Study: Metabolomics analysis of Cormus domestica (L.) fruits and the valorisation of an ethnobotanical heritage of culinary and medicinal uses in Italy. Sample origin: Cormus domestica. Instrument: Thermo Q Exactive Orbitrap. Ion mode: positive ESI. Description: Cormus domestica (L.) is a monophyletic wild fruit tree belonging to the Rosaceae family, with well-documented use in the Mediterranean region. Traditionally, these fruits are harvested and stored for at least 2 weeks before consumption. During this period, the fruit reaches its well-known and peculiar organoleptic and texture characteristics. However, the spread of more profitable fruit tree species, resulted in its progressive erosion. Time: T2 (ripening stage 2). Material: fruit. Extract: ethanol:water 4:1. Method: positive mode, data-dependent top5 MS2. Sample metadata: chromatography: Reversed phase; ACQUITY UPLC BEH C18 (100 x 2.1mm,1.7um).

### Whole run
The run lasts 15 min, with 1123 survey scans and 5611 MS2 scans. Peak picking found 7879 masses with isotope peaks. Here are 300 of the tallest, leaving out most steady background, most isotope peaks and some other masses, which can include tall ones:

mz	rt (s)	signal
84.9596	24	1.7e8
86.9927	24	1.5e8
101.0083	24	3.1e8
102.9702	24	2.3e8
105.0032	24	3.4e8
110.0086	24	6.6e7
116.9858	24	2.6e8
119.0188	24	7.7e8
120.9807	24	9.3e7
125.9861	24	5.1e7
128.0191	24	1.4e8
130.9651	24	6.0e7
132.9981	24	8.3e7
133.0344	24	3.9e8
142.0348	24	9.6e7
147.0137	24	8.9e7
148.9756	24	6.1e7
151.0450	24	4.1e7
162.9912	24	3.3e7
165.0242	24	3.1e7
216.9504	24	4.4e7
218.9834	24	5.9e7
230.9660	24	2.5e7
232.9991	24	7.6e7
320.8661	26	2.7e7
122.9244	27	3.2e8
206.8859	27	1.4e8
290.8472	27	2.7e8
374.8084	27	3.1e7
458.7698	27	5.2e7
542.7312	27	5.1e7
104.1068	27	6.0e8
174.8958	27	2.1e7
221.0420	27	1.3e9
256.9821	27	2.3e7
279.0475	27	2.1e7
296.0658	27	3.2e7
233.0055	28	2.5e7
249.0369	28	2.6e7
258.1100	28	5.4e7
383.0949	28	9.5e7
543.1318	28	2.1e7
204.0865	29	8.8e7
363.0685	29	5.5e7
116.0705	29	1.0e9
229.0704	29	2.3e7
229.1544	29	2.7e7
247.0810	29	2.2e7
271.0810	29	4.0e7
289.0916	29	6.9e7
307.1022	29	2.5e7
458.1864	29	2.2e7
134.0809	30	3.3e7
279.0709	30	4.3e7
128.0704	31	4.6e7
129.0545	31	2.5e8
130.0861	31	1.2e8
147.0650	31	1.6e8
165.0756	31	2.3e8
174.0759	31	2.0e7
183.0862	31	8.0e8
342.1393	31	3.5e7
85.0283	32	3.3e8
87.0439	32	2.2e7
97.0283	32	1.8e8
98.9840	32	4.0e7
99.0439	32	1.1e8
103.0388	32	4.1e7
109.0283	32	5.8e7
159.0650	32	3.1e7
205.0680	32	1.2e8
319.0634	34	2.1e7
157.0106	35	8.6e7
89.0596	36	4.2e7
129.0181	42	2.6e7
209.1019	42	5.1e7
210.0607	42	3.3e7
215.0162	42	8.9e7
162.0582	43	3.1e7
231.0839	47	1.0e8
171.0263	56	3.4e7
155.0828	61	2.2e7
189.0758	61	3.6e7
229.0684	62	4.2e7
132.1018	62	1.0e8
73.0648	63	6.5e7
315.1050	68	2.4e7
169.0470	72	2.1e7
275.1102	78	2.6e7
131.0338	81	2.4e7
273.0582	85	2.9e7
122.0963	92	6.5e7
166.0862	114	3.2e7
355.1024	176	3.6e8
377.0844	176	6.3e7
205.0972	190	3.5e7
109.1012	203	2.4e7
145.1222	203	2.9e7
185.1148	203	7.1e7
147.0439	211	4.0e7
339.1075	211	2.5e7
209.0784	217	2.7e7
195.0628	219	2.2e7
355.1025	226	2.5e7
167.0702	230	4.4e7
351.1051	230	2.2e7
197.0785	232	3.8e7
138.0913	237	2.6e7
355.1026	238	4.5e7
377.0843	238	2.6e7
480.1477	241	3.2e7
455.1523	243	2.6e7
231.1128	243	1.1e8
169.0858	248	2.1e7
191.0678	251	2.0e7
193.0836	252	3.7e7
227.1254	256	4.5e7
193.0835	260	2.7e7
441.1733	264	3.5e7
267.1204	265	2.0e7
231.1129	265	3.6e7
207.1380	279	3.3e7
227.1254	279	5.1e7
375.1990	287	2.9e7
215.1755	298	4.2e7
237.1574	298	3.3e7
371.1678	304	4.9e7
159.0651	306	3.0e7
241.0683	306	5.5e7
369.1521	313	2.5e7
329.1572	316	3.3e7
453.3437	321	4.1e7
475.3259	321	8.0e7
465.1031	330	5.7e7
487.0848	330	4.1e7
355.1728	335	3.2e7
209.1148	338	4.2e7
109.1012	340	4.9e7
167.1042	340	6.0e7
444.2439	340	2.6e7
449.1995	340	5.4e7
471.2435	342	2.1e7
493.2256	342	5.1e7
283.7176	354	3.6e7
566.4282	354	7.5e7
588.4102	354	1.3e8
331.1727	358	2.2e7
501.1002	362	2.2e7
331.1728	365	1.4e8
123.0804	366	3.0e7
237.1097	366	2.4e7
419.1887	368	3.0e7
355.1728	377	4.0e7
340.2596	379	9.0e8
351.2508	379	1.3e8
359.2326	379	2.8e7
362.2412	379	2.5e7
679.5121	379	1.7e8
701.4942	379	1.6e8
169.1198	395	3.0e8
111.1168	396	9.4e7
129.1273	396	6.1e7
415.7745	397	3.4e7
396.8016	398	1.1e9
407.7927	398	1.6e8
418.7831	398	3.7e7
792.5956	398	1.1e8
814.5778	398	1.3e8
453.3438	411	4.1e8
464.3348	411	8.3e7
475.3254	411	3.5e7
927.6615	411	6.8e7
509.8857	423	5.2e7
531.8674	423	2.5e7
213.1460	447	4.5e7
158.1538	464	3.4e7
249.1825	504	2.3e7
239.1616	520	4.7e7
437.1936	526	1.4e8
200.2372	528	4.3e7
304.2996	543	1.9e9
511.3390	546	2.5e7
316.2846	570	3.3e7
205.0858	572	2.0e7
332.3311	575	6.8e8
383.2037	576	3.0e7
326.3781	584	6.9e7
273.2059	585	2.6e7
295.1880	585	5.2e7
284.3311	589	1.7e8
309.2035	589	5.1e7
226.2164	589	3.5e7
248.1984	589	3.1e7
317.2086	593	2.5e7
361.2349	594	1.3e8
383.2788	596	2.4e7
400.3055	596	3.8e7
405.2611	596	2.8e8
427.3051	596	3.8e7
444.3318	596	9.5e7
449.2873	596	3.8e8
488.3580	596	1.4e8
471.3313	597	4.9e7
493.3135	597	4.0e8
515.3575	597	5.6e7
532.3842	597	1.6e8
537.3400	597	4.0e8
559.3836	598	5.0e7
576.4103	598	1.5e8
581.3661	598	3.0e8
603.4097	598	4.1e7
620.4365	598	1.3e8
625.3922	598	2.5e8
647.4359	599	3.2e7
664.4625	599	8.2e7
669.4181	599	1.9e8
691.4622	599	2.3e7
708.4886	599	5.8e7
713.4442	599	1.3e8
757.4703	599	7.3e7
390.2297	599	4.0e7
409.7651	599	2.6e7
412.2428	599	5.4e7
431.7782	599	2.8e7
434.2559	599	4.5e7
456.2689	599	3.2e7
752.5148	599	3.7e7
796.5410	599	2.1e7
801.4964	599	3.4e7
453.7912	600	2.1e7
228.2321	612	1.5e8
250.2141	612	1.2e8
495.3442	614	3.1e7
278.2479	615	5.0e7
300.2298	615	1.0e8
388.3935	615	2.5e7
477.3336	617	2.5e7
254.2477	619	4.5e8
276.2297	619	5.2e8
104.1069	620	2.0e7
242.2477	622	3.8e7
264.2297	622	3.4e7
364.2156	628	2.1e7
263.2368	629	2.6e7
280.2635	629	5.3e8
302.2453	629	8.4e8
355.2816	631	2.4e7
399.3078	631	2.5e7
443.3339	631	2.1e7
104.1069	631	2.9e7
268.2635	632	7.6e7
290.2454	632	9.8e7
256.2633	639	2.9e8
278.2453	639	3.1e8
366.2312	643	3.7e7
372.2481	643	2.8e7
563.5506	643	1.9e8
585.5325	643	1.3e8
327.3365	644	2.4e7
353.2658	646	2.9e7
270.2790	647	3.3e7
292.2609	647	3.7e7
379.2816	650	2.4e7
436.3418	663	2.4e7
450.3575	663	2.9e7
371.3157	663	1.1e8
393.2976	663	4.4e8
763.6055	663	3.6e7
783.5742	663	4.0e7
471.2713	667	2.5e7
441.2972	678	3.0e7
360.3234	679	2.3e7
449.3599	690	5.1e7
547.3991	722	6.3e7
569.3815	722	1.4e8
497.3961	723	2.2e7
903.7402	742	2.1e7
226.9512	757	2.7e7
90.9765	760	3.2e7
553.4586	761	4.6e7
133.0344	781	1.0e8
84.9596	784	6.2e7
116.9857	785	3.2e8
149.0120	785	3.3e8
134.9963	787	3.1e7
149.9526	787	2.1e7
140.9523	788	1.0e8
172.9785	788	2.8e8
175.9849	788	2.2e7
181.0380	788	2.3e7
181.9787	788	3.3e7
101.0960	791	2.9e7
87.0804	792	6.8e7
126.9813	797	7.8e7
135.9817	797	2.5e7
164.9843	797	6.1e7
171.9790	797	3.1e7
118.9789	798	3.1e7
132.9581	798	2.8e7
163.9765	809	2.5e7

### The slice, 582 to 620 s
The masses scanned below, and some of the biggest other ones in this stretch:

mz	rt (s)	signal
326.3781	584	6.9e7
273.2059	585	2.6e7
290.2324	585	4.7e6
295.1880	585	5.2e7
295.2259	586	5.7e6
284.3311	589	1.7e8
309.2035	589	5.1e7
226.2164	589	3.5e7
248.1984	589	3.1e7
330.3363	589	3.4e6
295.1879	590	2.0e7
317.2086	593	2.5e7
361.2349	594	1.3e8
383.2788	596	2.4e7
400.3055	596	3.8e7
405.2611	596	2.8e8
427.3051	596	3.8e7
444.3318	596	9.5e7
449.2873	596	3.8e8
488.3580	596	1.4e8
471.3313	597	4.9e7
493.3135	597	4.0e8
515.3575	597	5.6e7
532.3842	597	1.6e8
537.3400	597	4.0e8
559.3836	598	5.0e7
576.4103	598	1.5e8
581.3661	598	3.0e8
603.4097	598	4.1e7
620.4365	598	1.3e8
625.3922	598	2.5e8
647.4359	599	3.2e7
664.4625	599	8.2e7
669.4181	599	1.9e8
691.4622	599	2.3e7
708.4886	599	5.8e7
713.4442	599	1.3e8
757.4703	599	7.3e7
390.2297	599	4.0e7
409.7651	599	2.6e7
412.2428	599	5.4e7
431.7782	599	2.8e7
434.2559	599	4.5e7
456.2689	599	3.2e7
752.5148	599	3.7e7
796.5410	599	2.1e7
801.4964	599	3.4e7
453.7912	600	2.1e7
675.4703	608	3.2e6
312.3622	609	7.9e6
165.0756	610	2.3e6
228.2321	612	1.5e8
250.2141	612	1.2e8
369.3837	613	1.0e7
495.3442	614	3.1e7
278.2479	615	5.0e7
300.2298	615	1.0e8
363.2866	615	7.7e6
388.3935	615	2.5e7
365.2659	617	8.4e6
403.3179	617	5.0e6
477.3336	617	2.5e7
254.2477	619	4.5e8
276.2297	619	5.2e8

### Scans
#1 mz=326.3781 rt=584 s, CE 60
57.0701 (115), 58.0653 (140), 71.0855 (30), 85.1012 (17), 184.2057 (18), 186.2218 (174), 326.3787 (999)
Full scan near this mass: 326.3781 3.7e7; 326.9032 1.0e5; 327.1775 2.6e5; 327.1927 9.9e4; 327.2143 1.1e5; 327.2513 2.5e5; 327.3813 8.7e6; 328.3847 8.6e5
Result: Fragments: 186.2218 C12H28N+, 58.0653 C3H8N+. Ion formula C22H48N+; adduct and structure open. Confidence 1.00. Class: Organonitrogen compounds.

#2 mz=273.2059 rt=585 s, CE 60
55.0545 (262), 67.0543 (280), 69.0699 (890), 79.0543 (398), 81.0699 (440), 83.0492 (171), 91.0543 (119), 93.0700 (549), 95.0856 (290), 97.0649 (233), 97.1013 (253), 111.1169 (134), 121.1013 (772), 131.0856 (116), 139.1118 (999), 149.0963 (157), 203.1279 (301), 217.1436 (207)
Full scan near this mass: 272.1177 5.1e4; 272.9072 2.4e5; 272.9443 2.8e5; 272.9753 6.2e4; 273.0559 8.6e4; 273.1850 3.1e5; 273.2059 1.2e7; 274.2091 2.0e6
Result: Likely formula C15H28O4 ([M+H]+, ion C15H29O4+). Confidence 0.99. Class: Fatty Acyls.
Ranked candidates for C15H28O4 [M+H]+:
  10-O-butyl 1-O-methyl decanedioate, CCCCOC(=O)CCCCCCCCC(=O)OC 48%
  something else 52%

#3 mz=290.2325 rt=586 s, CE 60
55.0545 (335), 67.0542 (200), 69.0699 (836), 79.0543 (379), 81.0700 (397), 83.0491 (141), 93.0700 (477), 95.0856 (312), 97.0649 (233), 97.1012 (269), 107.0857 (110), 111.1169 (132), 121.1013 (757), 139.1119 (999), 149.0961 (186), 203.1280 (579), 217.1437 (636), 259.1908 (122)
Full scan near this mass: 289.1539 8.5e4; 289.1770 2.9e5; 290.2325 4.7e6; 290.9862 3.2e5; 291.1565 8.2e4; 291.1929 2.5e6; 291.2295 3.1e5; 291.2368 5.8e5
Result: Elutes with scan 2, and together they fit one molecule, C15H28O4, as [M+H]+ there and [M+NH4]+ here. The ion is then C15H32NO4+.

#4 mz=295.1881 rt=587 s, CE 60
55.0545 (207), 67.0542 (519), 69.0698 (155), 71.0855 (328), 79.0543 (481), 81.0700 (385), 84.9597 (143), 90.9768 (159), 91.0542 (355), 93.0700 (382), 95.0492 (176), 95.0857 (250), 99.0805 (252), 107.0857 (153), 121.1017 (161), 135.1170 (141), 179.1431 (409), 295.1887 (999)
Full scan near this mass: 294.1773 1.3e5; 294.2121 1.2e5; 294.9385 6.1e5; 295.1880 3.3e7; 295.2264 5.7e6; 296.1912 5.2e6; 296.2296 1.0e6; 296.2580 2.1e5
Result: Comes out with scan 2, and the two masses fit one molecule, C15H28O4, as [M+H]+ there and [M+Na]+ here. The ion is then C15H28NaO4+.

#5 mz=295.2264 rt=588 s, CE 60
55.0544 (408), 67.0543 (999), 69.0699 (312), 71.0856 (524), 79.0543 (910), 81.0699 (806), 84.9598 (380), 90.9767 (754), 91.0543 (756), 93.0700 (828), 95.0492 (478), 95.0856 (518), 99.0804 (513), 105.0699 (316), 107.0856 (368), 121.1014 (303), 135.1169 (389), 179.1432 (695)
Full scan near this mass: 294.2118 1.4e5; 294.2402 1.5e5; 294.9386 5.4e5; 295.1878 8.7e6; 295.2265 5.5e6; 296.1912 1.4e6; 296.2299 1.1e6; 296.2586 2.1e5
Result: Peaks explained: 93.0700 C7H9+, 79.0543 C6H7+, 67.0543 C5H7+. Likely formula C18H30O3 ([M+H]+, ion C18H31O3+). Confidence 0.72.

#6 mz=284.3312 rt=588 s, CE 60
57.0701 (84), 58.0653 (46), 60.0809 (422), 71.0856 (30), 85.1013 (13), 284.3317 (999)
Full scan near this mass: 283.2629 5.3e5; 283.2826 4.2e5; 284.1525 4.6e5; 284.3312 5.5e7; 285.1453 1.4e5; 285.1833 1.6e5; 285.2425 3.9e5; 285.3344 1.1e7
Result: Fragment formulas: 60.0809 C3H10N+, 58.0653 C3H8N+, 57.0701 C4H9+. Likely formula C19H42N ([M]+, ion C19H42N+). Confidence 1.00. Class: Organonitrogen compounds.
Ranked candidates for C19H42N [M]+:
  cetrimonium, CCCCCCCCCCCCCCCC[N+](C)(C)C 18%
  something else 82%

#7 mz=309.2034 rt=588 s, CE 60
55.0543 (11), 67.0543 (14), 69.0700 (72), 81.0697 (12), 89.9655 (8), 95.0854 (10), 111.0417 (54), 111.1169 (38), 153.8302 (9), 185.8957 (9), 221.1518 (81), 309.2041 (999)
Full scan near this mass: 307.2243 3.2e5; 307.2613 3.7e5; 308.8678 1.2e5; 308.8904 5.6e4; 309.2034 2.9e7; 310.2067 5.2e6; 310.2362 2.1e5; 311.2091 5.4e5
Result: Fragments: 221.1518 C12H22NaO2+, 111.1169 C8H15+, 111.0417 C4H8NaO2+, 69.0700 C5H9+. Likely formula C16H30O4 ([M+Na]+, ion C16H30NaO4+). Confidence 0.91.

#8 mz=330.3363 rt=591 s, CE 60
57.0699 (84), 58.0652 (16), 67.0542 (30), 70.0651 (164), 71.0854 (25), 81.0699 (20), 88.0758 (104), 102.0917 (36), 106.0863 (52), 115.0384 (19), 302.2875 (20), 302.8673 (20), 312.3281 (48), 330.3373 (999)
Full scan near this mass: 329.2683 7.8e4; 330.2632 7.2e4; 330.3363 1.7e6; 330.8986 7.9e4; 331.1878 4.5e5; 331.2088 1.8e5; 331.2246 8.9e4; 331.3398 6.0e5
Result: Assigned ions: 67.0542 C5H7+, 57.0699 C4H9+. Ion formula C20H44NO2+; adduct and structure open. Confidence 1.00.

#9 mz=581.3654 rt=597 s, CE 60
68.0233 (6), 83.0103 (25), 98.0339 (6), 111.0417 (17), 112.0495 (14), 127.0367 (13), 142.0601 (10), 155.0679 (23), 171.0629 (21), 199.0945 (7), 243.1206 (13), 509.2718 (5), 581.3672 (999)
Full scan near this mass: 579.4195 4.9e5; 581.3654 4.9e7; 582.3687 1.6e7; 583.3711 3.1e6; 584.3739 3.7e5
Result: Peaks explained: 155.0679 C6H12NaO3+, 83.0103 C2H4NaO2+. Likely formula C30H54O9 ([M+Na]+, ion C30H54NaO9+). Confidence 0.95.
Ranked candidates for C30H54O9 [M+Na]+:
  Anapoe-X-114, CC(C)(C)CC(C)(C)c1ccc(OCCOCCOCCOCCOCCOCCOCCOCCO)cc1 49%
  CCCCCCCCc1ccc(OCCOCCOCCOCCOCCOCCOCCOCCO)cc1 18%
  something else 33%

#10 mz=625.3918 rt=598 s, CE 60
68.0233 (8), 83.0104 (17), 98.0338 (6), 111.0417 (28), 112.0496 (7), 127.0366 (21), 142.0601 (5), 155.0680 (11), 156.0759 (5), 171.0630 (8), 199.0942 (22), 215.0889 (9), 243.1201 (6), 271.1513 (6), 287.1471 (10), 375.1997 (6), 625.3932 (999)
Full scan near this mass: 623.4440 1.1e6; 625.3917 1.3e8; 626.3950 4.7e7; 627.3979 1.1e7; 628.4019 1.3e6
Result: Assigned ions: 199.0942 C8H16NaO4+, 127.0366 C4H8NaO3+, 111.0417 C4H8NaO2+, 83.0104 C2H4NaO2+. Likely formula C32H58O10 ([M+Na]+, ion C32H58NaO10+). Confidence 0.96. Class: Benzene and substituted derivatives.
Ranked candidates for C32H58O10 [M+Na]+:
  Igepal CA, CC(C)(C)CC(C)(C)c1ccc(OCCOCCOCCOCCOCCOCCOCCOCCOCCO)cc1 48%
  CCCCCCCCc1ccccc1OCCOCCOCCOCCOCCOCCOCCOCCOCCO 4%
  something else 48%

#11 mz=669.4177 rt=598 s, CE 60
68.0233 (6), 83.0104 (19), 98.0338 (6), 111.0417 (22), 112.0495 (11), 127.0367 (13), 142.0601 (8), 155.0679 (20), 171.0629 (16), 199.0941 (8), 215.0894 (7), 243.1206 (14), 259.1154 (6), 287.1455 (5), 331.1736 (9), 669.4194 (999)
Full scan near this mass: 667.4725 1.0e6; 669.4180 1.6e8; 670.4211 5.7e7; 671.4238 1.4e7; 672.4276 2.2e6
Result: Assigned product ions: 155.0679 C6H12NaO3+, 111.0417 C4H8NaO2+, 83.0104 C2H4NaO2+. Likely formula C34H62O11 ([M+Na]+, ion C34H62NaO11+). Confidence 0.99. Class: Benzene and substituted derivatives.
Ranked candidates for C34H62O11 [M+Na]+:
  Oxtoxynol-10, CC(C)(C)CC(C)(C)c1ccc(OCCOCCOCCOCCOCCOCCOCCOCCOCCOCCO)cc1 49%
  CC(C)(C)CC(C)(C)c1ccccc1OCCOCCOCCOCCOCCOCCOCCOCCOCCOCCO 5%
  CCOC(COCCOCCOCCOCCOCCOCCOCCOCCO)Oc1ccc(C(C)(C)CC(C)(C)C)cc1 4%
  CC(C)(C)c1ccc(OCCOCCOCCOCCOCCOCCOCCOCCOCCOCCO)c(C(C)(C)C)c1 4%
  something else 38%

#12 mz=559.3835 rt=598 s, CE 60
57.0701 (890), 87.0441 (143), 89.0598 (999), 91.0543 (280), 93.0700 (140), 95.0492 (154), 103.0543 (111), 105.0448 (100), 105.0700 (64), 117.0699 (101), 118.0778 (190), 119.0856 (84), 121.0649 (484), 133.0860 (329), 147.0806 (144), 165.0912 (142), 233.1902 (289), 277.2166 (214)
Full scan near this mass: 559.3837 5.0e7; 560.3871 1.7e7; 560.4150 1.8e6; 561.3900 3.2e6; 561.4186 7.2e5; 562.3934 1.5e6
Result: Elutes with scan 9, and the two masses fit one molecule, C30H54O9, as [M+Na]+ there and [M+H]+ here. Peaks explained: 121.0649 C8H9O+, 89.0598 C4H9O2+, 57.0701 C4H9+. Tentatively Anapoe-X-114, CC(C)(C)CC(C)(C)c1ccc(OCCOCCOCCOCCOCCOCCOCCOCCO)cc1 (C30H54O9, [M+H]+). Confidence 0.68.
Ranked candidates for C30H54O9 [M+H]+:
  Anapoe-X-114, CC(C)(C)CC(C)(C)c1ccc(OCCOCCOCCOCCOCCOCCOCCOCCO)cc1 68%
  something else 32%

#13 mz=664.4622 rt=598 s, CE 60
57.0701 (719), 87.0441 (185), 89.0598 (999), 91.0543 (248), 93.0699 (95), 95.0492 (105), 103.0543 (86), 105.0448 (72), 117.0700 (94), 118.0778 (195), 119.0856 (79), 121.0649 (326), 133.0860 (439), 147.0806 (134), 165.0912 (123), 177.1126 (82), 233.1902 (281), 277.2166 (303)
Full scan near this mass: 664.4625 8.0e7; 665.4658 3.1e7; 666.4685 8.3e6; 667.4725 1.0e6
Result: Elutes with scan 11, and together they fit one molecule, C34H62O11, as [M+Na]+ there and [M+NH4]+ here. That would make the ion C34H66NO11+.
Ranked candidates for C34H62O11 [M+NH4]+:
  Oxtoxynol-10, CC(C)(C)CC(C)(C)c1ccc(OCCOCCOCCOCCOCCOCCOCCOCCOCCOCCO)cc1 48%
  CCCCCCCCc1ccc(OCCOCCOCCOCCOCCOCCOCCOCCOCCOCCO)cc1 10%
  something else 42%

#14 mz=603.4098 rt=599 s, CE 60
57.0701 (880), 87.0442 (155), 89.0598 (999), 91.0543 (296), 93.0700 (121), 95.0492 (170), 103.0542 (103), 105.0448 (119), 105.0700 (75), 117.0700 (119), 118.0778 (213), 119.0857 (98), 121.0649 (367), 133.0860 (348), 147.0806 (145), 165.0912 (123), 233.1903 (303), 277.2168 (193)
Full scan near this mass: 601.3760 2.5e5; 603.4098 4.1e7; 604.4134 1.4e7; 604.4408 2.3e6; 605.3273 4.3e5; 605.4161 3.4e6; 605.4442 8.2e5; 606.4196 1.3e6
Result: Elutes with scan 10, and the two masses fit one molecule, C32H58O10, as [M+Na]+ there and [M+H]+ here. Fragments: 233.1903 C16H25O+, 133.0860 C6H13O3+, 121.0649 C8H9O+, 91.0543 C7H7+, 89.0598 C4H9O2+, 57.0701 C4H9+. Tentatively Igepal CA, CC(C)(C)CC(C)(C)c1ccc(OCCOCCOCCOCCOCCOCCOCCOCCOCCO)cc1 (C32H58O10, [M+H]+). Confidence 0.55. Class: Benzene and substituted derivatives.
Ranked candidates for C32H58O10 [M+H]+:
  Igepal CA, CC(C)(C)CC(C)(C)c1ccc(OCCOCCOCCOCCOCCOCCOCCOCCOCCO)cc1 55%
  something else 45%

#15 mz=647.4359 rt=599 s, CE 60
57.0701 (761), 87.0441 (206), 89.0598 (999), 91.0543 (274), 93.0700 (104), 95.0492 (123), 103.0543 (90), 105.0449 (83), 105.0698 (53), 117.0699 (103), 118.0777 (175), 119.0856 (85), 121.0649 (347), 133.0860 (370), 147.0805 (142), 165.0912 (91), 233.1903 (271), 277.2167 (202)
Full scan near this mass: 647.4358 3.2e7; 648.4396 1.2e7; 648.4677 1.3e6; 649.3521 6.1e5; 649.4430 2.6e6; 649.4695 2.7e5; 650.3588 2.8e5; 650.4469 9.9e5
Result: Appears at about the same time as scan 11, and the two masses fit one molecule, C34H62O11, as [M+Na]+ there and [M+H]+ here. That would make the ion C34H63O11+.
Ranked candidates for C34H62O11 [M+H]+:
  Oxtoxynol-10, CC(C)(C)CC(C)(C)c1ccc(OCCOCCOCCOCCOCCOCCOCCOCCOCCOCCO)cc1 46%
  something else 54%

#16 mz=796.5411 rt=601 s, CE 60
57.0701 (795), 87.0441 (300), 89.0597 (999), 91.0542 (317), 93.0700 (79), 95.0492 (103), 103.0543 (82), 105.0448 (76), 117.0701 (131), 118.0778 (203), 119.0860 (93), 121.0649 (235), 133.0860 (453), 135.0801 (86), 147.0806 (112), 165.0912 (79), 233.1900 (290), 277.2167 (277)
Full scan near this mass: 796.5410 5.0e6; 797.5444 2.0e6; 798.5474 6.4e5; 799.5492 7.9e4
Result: Fragment formulas: 133.0860 C6H13O3+, 91.0542 C7H7+, 89.0597 C4H9O2+, 57.0701 C4H9+. Likely formula C40H74O14 ([M+NH4]+, ion C40H78NO14+). Confidence 0.94. Class: Benzene and substituted derivatives.
Ranked candidates for C40H74O14 [M+NH4]+:
  Triton X-100.13, CC(C)(C)CC(C)(C)c1ccc(OCCOCCOCCOCCOCCOCCOCCOCCOCCOCCOCCOCCOCCO)cc1 48%
  CCCCCCCCc1ccc(OCCOCCOCCOCCOCCOCCOCCOCCOCCOCCOCCOCCOCCO)cc1 15%
  something else 37%

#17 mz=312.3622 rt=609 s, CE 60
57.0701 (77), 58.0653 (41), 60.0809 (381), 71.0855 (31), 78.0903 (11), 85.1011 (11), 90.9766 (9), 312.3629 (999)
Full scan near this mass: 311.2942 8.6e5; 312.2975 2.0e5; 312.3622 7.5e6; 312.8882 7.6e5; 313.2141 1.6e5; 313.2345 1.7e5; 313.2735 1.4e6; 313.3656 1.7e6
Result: Ion formula C21H46N+; adduct and structure open. Confidence 1.00. Class: Organonitrogen compounds.

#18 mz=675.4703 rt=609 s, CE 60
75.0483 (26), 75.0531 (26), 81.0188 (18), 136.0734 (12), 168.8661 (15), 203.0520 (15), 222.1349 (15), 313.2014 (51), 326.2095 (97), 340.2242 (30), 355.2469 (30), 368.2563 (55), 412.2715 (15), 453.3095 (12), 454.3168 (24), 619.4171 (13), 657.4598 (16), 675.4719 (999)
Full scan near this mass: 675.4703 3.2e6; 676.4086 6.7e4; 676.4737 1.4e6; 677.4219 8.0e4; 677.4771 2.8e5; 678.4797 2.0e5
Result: Assigned ions: 657.4598 C35H58FN8O3+, 355.2469 C13H32FN6O4+, 222.1349 C10H16N5O+. C35H60FN8O4+ fits the precursor's mass; [M+H]+ of C35H59FN8O4. Structure not assigned.

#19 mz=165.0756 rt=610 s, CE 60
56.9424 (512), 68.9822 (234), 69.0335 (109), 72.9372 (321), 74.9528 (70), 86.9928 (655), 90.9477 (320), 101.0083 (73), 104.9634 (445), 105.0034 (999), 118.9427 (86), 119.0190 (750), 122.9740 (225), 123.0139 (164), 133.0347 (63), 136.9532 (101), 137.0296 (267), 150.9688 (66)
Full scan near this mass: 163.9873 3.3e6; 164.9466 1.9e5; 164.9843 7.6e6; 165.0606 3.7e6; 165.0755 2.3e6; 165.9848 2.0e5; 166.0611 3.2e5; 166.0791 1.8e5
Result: Likely formula C6H12O5 ([M+H]+, ion C6H13O5+). Much of the strong signal is not assigned to this ion. The spectrum may be mixed.

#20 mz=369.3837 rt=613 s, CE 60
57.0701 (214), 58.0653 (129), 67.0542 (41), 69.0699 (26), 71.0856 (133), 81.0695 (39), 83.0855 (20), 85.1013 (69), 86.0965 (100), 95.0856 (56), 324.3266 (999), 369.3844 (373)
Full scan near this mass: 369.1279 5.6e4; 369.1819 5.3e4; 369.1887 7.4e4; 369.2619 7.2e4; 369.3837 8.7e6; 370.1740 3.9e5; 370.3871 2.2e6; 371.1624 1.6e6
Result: Assigned product ions: 324.3266 C21H42NO+, 71.0856 C5H11+, 57.0701 C4H9+. Likely Stearamidopropyl dimethylamine, CCCCCCCCCCCCCCCCCC(=O)NCCCN(C)C or a close isomer (C23H48N2O, [M+H]+). Confidence 0.72. Class: Fatty Acyls.

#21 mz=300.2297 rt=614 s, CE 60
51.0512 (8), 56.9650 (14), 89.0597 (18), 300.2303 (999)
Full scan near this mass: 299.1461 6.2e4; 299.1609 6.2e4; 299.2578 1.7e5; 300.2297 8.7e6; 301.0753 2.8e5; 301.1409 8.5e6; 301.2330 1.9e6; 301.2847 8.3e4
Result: Ion formula C18H31NNaO+; adduct and structure open. Another ion of the same compound would help confirm this.

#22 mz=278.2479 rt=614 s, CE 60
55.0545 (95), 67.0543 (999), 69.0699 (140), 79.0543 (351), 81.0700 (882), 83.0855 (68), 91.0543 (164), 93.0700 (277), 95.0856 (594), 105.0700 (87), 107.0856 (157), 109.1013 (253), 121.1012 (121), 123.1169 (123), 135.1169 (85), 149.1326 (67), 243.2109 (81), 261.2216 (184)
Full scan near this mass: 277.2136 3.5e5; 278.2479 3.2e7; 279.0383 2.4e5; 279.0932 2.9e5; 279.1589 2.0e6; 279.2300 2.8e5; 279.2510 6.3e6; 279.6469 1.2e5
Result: Assigned product ions: 95.0856 C7H11+, 81.0700 C6H9+, 79.0543 C6H7+, 67.0543 C5H7+. Ion formula C18H32NO+; adduct and structure open. Confidence 0.98.

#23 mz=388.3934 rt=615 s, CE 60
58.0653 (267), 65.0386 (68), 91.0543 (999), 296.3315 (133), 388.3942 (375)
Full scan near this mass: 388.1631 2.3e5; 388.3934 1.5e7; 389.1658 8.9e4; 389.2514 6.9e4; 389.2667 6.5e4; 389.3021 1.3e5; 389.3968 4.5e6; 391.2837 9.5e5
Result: Assigned product ions: 296.3315 C20H42N+, 91.0543 C7H7+, 65.0386 C5H5+, 58.0653 C3H8N+. Likely N-Benzyldimethylstearyl ammonium, CCCCCCCCCCCCCCCCCC[N+](C)(C)Cc1ccccc1 or a close isomer (C27H50N, [M]+). Confidence 0.87. Class: Benzene and substituted derivatives.

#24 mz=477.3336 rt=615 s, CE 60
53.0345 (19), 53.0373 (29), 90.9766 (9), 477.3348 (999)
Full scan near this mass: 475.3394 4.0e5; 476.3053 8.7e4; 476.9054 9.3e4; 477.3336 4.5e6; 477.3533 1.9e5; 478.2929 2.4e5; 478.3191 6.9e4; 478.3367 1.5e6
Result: Best ion formula, uncertain: C30H46NaO3+. Another ion of the same compound would help confirm this.

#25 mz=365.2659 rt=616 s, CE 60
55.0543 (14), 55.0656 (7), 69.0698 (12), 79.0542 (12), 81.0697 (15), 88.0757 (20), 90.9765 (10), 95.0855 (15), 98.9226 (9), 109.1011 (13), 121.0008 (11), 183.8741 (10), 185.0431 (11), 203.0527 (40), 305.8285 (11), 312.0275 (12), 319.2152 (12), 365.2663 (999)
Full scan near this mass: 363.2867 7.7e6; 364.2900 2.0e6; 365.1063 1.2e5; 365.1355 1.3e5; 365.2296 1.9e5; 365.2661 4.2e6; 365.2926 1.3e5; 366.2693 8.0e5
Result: Fragments with one fitting formula: 109.1011 C8H13+, 95.0855 C7H11+, 88.0757 C4H10NO+, 81.0697 C6H9+, 55.0543 C4H7+.

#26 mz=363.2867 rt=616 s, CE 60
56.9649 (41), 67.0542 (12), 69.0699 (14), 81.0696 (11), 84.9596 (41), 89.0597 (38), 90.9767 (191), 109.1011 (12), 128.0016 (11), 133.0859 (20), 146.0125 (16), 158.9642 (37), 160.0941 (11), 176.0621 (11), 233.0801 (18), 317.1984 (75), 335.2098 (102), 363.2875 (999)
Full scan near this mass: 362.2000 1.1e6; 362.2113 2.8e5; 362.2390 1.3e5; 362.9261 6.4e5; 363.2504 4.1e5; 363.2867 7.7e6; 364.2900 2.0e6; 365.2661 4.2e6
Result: Fragments with one fitting formula: 133.0859 C6H13O3+, 109.1011 C8H13+, 89.0597 C4H9O2+, 69.0699 C5H9+, 67.0542 C5H7+.

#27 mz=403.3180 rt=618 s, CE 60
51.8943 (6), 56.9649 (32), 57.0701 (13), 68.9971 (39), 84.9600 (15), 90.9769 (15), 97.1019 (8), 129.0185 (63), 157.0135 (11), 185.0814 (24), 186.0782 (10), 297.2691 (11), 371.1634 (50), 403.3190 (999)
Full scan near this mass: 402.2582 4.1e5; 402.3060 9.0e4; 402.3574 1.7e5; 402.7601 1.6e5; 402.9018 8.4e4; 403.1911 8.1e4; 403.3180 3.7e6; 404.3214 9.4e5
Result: Fragments with one fitting formula: 157.0135 C6H5O5+, 129.0185 C5H5O4+, 57.0701 C4H9+.

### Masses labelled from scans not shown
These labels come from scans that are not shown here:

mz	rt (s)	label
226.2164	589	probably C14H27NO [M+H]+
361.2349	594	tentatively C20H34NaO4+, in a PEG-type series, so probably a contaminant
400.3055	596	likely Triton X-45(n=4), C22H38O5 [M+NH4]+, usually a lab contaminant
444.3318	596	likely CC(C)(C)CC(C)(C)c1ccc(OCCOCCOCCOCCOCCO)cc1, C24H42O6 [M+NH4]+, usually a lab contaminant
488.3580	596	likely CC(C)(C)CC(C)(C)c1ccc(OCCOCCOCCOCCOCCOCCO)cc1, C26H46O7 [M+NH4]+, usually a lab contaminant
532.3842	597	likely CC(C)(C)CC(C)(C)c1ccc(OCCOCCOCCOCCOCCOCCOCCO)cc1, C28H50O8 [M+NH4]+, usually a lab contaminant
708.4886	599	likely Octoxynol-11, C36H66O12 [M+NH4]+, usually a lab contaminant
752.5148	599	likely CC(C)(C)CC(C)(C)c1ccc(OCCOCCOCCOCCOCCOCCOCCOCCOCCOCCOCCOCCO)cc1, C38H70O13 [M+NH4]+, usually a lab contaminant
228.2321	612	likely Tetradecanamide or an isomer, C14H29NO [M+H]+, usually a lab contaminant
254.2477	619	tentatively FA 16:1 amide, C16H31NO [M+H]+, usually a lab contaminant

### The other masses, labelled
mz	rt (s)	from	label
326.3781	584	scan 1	C22H48N+
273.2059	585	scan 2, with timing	probably [M+H]+ of the molecule that gives 295.1880 (C15H28O4)
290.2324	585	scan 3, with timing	probably [M+NH4]+ of the molecule that gives 295.1880 (C15H28O4)
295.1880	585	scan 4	probably C15H28O4 [M+Na]+
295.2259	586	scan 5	probably C18H30O3 [M+H]+
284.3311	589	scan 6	probably C19H42N [M]+
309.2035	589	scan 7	probably C16H30O4 [M+Na]+
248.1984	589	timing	probably [M+Na]+ of the molecule that gives 226.2164 (C14H27NO)
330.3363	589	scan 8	C20H44NO2+
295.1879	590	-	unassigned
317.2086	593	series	likely a PEG-type polymer or detergent, in a series with steps of C2H4O
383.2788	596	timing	probably [M+H]+ of the molecule that gives 400.3055 (likely Triton X-45(n=4)), usually a lab contaminant
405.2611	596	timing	probably [M+Na]+ of the molecule that gives 400.3055 (likely Triton X-45(n=4)), usually a lab contaminant
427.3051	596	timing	probably [M+H]+ of the molecule that gives 444.3318 (likely CC(C)(C)CC(C)(C)c1ccc(OCCOCCOCCOCCOCCO)cc1), usually a lab contaminant
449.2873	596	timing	probably [M+Na]+ of the molecule that gives 444.3318 (likely CC(C)(C)CC(C)(C)c1ccc(OCCOCCOCCOCCOCCO)cc1), usually a lab contaminant
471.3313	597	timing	probably [M+H]+ of the molecule that gives 488.3580 (C26H46O7), usually a lab contaminant
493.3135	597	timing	probably [M+Na]+ of the molecule that gives 488.3580 (C26H46O7), usually a lab contaminant
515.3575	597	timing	probably [M+H]+ of the molecule that gives 532.3842 (C28H50O8), usually a lab contaminant
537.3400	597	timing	probably [M+Na]+ of the molecule that gives 532.3842 (C28H50O8), usually a lab contaminant
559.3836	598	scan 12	tentatively Anapoe-X-114, C30H54O9 [M+H]+, usually a lab contaminant
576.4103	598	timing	probably [M+NH4]+ of the molecule that gives 559.3836 (tentatively Anapoe-X-114), usually a lab contaminant
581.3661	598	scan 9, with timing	probably [M+Na]+ of the molecule that gives 559.3836 (tentatively Anapoe-X-114), usually a lab contaminant
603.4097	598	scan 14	tentatively Igepal CA, C32H58O10 [M+H]+, usually a lab contaminant
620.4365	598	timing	probably [M+NH4]+ of the molecule that gives 603.4097 (tentatively Igepal CA), usually a lab contaminant
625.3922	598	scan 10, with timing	probably [M+Na]+ of the molecule that gives 603.4097 (tentatively Igepal CA), usually a lab contaminant
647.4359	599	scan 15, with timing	probably [M+H]+ of the molecule that gives 669.4181 (C34H62O11), in a PEG-type series, so probably a contaminant
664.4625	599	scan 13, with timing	probably [M+NH4]+ of the molecule that gives 669.4181 (C34H62O11), in a PEG-type series, so probably a contaminant
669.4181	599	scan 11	probably C34H62O11 [M+Na]+, in a PEG-type series, so probably a contaminant
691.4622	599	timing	probably [M+H]+ of the molecule that gives 708.4886 (likely Octoxynol-11), usually a lab contaminant
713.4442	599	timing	probably [M+Na]+ of the molecule that gives 708.4886 (likely Octoxynol-11), usually a lab contaminant
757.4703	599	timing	probably [M+Na]+ of the molecule that gives 752.5148 (C38H70O13), usually a lab contaminant
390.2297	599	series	likely a PEG-type polymer or detergent, in a series with steps of C2H4O
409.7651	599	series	likely a PEG-type polymer or detergent, in a series with steps of C2H4O
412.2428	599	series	likely a PEG-type polymer or detergent, in a series with steps of C2H4O
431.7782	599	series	likely a PEG-type polymer or detergent, in a series with steps of C2H4O
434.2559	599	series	likely a PEG-type polymer or detergent, in a series with steps of C2H4O
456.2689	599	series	likely a PEG-type polymer or detergent, in a series with steps of C2H4O
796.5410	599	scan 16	probably C40H74O14 [M+NH4]+, in a PEG-type series, so probably a contaminant
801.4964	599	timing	probably [M+Na]+ of the molecule that gives 796.5410 (C40H74O14), in a PEG-type series, so probably a contaminant
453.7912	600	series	likely a PEG-type polymer or detergent, in a series with steps of C2H4O
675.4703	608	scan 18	probably C35H59FN8O4 [M+H]+
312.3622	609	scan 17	C21H46N+
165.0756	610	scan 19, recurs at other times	probably C6H12O5 [M+H]+ (the spectrum may be mixed) (perhaps background, or a peak's tail)
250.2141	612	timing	probably [M+Na]+ of the molecule that gives 228.2321 (likely Tetradecanamide or an isomer), usually a lab contaminant
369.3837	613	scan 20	likely Stearamidopropyl dimethylamine or an isomer, C23H48N2O [M+H]+, usually a lab contaminant
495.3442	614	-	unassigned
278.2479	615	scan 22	C18H32NO+
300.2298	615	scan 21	probably C18H31NNaO+
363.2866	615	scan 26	unassigned
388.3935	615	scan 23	likely N-Benzyldimethylstearyl ammonium or an isomer, C27H50N [M]+, usually a lab contaminant
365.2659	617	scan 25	unassigned
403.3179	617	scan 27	unassigned
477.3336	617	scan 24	tentatively C30H46NaO3+
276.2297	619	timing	probably [M+Na]+ of the molecule that gives 254.2477 (tentatively FA 16:1 amide), usually a lab contaminant

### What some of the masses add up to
- At 585 s, 3 masses probably come from one molecule, C15H28O4: 295.1880 [M+Na]+, 273.2059 [M+H]+ and 290.2324 [M+NH4]+.
- At 589 s, 2 masses probably come from one molecule, C14H27NO: 226.2164 [M+H]+ and 248.1984 [M+Na]+.
- At 596 s, 3 masses probably come from one molecule, likely Triton X-45(n=4) (C22H38O5), usually a lab contaminant: 400.3055 [M+NH4]+, 383.2788 [M+H]+ and 405.2611 [M+Na]+.
- At 596 s, 3 masses probably come from one molecule, likely CC(C)(C)CC(C)(C)c1ccc(OCCOCCOCCOCCOCCOCCO)cc1 (C26H46O7), usually a lab contaminant: 488.3580 [M+NH4]+, 471.3313 [M+H]+ and 493.3135 [M+Na]+.
- At 596 s, 3 masses probably come from one molecule, likely CC(C)(C)CC(C)(C)c1ccc(OCCOCCOCCOCCOCCO)cc1 (C24H42O6), usually a lab contaminant: 444.3318 [M+NH4]+, 427.3051 [M+H]+ and 449.2873 [M+Na]+.
- At 597 s, 3 masses probably come from one molecule, likely CC(C)(C)CC(C)(C)c1ccc(OCCOCCOCCOCCOCCOCCOCCO)cc1 (C28H50O8), usually a lab contaminant: 532.3842 [M+NH4]+, 515.3575 [M+H]+ and 537.3400 [M+Na]+.
- At 598 s, 3 masses probably come from one molecule, tentatively Anapoe-X-114 (C30H54O9), usually a lab contaminant: 559.3836 [M+H]+, 581.3661 [M+Na]+ and 576.4103 [M+NH4]+.
- At 598 s, 3 masses probably come from one molecule, tentatively Igepal CA (C32H58O10), usually a lab contaminant: 603.4097 [M+H]+, 625.3922 [M+Na]+ and 620.4365 [M+NH4]+.
- At 599 s, 3 masses probably come from one molecule, likely Octoxynol-11 (C36H66O12), usually a lab contaminant: 708.4886 [M+NH4]+, 691.4622 [M+H]+ and 713.4442 [M+Na]+.
- At 599 s, 3 masses probably come from one molecule, C34H62O11, in a PEG-type series, so probably a contaminant: 669.4181 [M+Na]+, 647.4359 [M+H]+ and 664.4625 [M+NH4]+.
- At 599 s, 2 masses probably come from one molecule, likely CC(C)(C)CC(C)(C)c1ccc(OCCOCCOCCOCCOCCOCCOCCOCCOCCOCCOCCOCCO)cc1 (C38H70O13), usually a lab contaminant: 752.5148 [M+NH4]+ and 757.4703 [M+Na]+.
- At 599 s, 2 masses probably come from one molecule, C40H74O14, in a PEG-type series, so probably a contaminant: 796.5410 [M+NH4]+ and 801.4964 [M+Na]+.
- At 612 s, 2 masses probably come from one molecule, likely Tetradecanamide or an isomer (C14H29NO), usually a lab contaminant: 228.2321 [M+H]+ and 250.2141 [M+Na]+.
- At 619 s, 2 masses probably come from one molecule, tentatively FA 16:1 amide (C16H31NO), usually a lab contaminant: 254.2477 [M+H]+ and 276.2297 [M+Na]+.